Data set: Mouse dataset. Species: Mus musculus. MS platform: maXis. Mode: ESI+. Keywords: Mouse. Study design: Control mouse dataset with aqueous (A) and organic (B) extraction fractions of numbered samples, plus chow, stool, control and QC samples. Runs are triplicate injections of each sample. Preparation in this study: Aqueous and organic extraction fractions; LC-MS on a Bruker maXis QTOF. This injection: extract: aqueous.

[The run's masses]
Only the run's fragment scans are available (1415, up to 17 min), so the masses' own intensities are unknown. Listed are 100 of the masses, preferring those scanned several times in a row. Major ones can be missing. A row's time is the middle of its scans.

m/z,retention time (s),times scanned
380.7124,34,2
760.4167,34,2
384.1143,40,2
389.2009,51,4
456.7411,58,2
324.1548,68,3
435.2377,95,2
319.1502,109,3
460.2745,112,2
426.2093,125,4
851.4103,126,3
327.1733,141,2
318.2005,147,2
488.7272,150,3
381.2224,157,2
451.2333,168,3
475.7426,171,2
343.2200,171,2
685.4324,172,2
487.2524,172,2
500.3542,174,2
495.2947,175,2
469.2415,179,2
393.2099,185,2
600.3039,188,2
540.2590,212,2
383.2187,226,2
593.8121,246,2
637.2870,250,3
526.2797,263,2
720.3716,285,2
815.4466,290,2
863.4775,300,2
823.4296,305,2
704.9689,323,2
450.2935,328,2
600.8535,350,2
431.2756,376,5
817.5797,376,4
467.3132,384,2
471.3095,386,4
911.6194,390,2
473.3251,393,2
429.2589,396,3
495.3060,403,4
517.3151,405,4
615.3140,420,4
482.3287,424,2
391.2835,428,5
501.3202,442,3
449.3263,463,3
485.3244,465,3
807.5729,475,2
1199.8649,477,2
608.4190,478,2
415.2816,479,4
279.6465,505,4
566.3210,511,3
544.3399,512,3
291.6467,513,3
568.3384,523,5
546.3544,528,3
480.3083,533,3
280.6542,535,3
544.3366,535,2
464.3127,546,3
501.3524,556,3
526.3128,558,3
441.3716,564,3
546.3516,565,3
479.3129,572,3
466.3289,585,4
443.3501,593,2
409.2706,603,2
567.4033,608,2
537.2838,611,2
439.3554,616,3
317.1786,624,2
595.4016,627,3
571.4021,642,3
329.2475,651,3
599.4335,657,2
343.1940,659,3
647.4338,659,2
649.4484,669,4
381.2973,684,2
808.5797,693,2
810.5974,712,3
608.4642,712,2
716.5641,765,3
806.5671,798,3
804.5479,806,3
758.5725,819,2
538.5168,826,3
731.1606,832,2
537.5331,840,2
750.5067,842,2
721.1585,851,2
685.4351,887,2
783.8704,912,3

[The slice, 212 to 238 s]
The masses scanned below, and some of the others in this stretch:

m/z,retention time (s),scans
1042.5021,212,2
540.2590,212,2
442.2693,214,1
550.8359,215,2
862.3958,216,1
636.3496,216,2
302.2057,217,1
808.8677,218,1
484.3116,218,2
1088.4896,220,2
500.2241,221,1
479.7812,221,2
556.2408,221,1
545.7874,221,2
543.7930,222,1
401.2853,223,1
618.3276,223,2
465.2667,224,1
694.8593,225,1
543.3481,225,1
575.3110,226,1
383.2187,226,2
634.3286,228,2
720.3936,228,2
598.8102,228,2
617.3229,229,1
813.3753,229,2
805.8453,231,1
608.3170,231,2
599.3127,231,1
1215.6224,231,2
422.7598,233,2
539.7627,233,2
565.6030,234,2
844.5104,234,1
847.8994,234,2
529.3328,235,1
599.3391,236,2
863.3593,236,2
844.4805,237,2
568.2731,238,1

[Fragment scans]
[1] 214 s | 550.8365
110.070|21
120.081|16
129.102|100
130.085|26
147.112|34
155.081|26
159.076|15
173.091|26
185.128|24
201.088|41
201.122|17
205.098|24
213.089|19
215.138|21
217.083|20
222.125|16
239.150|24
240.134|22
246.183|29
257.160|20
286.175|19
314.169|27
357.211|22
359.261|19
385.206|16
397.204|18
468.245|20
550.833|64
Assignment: Small ions: 173.091 C7H13N2O3+, 110.070 C5H8N3+. No confident formula. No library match.

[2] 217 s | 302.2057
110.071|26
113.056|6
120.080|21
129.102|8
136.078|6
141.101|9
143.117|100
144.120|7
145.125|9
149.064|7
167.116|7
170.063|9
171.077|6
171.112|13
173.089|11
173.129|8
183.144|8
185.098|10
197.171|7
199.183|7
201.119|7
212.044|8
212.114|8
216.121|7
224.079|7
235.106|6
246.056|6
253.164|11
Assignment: Tentative composition C14H28N3O4+. The call may need more than this one scan.
Possible structures for C14H27N3O4 [M+H]+ (probability): 0.05 Gly-Leu-Leu, CC(C)CC(NC(=O)C(CC(C)C)NC(=O)CN)C(=O)O; 0.04 Gly-Leu-Ile, CCC(C)C(NC(=O)C(CC(C)C)NC(=O)CN)C(=O)O; 0.03 CC(C)CC(N)C(=O)NCC(=O)NC(CC(C)C)C(=O)O; 0.88 not listed
Assigned peaks: 110.071 C5H8N3+; 141.101 C7H13N2O+; 143.117 C7H15N2O+; 167.116 C9H15N2O+; 171.112 C8H15N2O2+; 216.121 C10H18NO4+ (loss of C4H10N2)

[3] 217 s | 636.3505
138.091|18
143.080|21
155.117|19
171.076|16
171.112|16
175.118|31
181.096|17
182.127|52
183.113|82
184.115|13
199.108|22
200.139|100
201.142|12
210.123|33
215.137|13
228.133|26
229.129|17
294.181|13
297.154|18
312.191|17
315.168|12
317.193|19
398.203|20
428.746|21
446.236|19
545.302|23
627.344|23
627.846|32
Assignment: Small ions: 143.080 C6H11N2O2+. No confident formula. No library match.

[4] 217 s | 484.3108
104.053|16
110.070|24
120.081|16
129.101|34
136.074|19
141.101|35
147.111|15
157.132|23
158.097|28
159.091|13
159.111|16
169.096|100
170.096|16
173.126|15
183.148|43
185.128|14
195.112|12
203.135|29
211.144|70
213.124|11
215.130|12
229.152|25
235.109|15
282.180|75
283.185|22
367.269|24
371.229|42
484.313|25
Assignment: C23H42N5O6+; most likely C23H41N5O6 as [M+H]+. No structure assigned.
Assigned peaks: 136.074 C8H10NO+; 141.101 C7H13N2O+; 157.132 C8H17N2O+; 159.091 C10H11N2+; 169.096 C8H13N2O2+; 170.096 C12H12N+; 183.148 C10H19N2O+; 185.128 C9H17N2O2+; 195.112 C10H15N2O2+; 211.144 C11H19N2O2+; 213.124 C13H15N3+•; 215.130 C14H17NO+•; 282.180 C14H24N3O3+; 367.269 C19H35N4O3+; 484.313 precursor

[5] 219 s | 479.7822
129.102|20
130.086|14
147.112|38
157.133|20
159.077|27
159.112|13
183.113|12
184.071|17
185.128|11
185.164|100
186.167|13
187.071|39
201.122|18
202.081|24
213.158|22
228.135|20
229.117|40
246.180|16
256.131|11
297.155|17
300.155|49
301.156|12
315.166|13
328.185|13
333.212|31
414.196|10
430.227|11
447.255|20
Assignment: Small ions: 147.112 C6H15N2O2+. No confident formula. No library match.

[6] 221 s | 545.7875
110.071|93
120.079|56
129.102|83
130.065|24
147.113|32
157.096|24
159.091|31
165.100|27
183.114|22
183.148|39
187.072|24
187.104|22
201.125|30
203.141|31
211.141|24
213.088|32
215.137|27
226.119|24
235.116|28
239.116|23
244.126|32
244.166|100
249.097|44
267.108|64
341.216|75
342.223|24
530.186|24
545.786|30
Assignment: Small ions: 130.065 C9H8N+. No confident formula. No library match.

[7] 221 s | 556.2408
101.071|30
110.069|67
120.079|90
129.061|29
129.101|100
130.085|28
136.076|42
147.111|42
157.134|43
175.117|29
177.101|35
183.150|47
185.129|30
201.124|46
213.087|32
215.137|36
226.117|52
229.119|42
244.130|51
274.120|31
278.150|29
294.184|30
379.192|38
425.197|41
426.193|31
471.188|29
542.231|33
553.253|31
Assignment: Small ions: 136.076 C8H10NO+, 101.071 C4H9N2O+. No confident formula. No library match.

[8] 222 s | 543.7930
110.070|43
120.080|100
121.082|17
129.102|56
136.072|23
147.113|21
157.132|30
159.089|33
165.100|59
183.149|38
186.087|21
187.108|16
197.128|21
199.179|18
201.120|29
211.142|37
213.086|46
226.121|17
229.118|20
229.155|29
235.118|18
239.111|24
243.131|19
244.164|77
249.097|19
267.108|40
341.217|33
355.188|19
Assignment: No confident formula. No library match.

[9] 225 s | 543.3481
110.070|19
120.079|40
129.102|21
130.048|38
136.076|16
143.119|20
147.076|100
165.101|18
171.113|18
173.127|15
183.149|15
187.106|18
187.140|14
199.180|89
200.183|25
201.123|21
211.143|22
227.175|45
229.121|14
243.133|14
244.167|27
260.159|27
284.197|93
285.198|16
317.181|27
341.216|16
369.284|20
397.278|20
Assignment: C25H47N6O7+; most likely C25H46N6O7 as [M+H]+. No structure assigned.
Assigned peaks: 110.070 C5H8N3+; 136.076 C8H10NO+; 147.076 C5H11N2O3+; 165.101 C9H13N2O+; 173.127 C8H17N2O2+; 183.149 C10H19N2O+; 187.106 C8H15N2O3+; 199.180 C11H23N2O+; 201.123 C9H17N2O3+; 211.143 C11H19N2O2+; 227.175 C12H23N2O2+; 229.121 C15H17O2+; 260.159 C11H22N3O4+; 284.197 C14H26N3O3+; 317.181 C13H25N4O5+; 341.216 C16H29N4O4+; 369.284 C19H37N4O3+; 397.278 C20H37N4O4+

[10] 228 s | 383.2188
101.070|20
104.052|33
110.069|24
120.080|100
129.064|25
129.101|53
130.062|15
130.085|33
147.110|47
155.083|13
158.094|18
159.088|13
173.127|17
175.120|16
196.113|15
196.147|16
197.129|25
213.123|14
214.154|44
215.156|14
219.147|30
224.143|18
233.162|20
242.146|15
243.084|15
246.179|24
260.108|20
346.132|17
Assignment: Small ions: 101.070 C4H9N2O+. No confident formula. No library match.

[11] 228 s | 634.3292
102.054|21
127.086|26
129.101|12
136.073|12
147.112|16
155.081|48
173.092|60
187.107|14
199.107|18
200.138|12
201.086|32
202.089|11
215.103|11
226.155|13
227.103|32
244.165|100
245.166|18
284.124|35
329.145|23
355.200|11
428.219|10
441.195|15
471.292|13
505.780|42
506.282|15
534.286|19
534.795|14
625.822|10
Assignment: Small ions: 102.054 C4H8NO2+. No confident formula. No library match.

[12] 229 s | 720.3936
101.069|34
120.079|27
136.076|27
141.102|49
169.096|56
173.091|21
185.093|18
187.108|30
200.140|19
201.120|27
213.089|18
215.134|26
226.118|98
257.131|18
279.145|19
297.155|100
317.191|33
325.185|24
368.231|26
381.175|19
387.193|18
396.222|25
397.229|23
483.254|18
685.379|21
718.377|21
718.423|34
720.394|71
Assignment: Small ions: 173.091 C7H13N2O3+, 141.102 C7H13N2O+. No confident formula. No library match.

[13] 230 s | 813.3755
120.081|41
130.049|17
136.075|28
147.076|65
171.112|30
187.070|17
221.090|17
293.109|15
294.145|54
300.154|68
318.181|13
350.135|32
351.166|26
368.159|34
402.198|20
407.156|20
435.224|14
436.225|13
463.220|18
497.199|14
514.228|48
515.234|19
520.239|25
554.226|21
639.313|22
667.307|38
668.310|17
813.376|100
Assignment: Small ions: 130.049 C5H8NO3+. No confident formula. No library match.

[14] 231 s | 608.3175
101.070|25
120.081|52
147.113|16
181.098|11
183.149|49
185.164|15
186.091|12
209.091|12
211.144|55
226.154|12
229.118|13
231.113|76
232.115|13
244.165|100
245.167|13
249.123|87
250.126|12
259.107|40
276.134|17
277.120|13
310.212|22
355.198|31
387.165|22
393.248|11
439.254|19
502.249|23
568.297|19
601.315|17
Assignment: Small ions: 101.070 C4H9N2O+. No confident formula. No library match.

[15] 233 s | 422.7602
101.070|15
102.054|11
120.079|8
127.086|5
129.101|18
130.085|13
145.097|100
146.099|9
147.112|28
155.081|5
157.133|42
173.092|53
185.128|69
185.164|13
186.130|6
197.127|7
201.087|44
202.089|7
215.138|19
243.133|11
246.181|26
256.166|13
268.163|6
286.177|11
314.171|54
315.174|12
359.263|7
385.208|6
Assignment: Small ions: 147.112 C6H15N2O2+, 102.054 C4H8NO2+, 101.070 C4H9N2O+. No confident formula. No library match.

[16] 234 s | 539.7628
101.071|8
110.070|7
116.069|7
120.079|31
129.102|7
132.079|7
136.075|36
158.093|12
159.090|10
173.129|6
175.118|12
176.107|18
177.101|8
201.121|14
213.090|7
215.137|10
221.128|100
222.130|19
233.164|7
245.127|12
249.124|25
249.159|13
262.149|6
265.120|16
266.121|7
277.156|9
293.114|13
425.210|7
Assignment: Small ions: 116.069 C5H10NO2+, 110.070 C5H8N3+, 101.071 C4H9N2O+. No confident formula. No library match.

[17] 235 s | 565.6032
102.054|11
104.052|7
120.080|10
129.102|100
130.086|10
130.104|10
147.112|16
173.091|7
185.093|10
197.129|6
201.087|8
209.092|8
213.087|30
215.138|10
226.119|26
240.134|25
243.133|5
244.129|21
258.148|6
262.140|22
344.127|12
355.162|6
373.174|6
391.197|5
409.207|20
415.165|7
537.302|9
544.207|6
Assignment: Small ions: 173.091 C7H13N2O3+, 130.086 C6H12NO2+, 102.054 C4H8NO2+. No confident formula. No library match.

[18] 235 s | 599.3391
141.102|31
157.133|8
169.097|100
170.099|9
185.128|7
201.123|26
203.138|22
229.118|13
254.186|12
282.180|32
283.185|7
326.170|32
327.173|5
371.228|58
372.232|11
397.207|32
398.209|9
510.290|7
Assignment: C27H47N6O9+; most likely C27H46N6O9 as [M+H]+. No structure assigned. Likely class: Polypeptides.
Assigned peaks: 141.102 C7H13N2O+; 157.133 C8H17N2O+; 169.097 C8H13N2O2+; 185.128 C9H17N2O2+; 201.123 C9H17N2O3+; 203.138 C9H19N2O3+; 254.186 C13H24N3O2+; 282.180 C14H24N3O3+; 326.170 C15H24N3O5+; 397.207 C18H29N4O6+; 510.290 C24H40N5O7+ (loss of C3H7NO2)

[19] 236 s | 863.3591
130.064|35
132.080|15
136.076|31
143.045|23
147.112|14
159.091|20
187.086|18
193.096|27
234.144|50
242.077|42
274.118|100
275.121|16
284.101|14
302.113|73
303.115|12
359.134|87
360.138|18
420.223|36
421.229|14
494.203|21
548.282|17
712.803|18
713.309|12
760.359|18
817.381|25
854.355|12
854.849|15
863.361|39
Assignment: Small ions: 147.112 C6H15N2O2+, 136.076 C8H10NO+, 132.080 C9H10N+, 130.064 C9H8N+. No confident formula. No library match.

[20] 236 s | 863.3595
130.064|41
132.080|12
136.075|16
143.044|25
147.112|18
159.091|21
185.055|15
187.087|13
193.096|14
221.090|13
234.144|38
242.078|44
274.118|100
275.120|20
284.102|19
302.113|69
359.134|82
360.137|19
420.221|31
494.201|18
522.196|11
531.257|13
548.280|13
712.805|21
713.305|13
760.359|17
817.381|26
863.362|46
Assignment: Small ions: 159.091 C10H11N2+, 143.044 C5H7N2O3+, 132.080 C9H10N+, 130.064 C9H8N+. No confident formula. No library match.

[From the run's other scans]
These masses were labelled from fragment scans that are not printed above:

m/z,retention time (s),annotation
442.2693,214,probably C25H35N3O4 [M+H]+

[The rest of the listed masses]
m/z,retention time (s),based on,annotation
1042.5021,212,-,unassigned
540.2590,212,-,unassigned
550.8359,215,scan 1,unassigned
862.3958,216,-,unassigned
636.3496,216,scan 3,unassigned
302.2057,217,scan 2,tentatively C14H28N3O4+
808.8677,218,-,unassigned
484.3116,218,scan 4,probably C23H41N5O6 [M+H]+
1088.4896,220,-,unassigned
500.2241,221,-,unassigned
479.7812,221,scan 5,unassigned
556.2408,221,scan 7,unassigned
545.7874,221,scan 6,unassigned
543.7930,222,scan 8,unassigned
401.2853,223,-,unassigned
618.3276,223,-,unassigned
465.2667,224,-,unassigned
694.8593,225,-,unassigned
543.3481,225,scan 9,probably C25H46N6O7 [M+H]+
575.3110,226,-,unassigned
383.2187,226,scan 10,unassigned
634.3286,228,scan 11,unassigned
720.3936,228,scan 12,unassigned
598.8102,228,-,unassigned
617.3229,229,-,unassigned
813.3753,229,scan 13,unassigned
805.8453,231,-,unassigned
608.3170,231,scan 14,unassigned
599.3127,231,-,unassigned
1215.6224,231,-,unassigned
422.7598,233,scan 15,unassigned
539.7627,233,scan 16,unassigned
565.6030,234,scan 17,unassigned
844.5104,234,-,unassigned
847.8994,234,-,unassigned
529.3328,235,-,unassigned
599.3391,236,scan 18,probably C27H46N6O9 [M+H]+
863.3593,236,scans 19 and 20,unassigned
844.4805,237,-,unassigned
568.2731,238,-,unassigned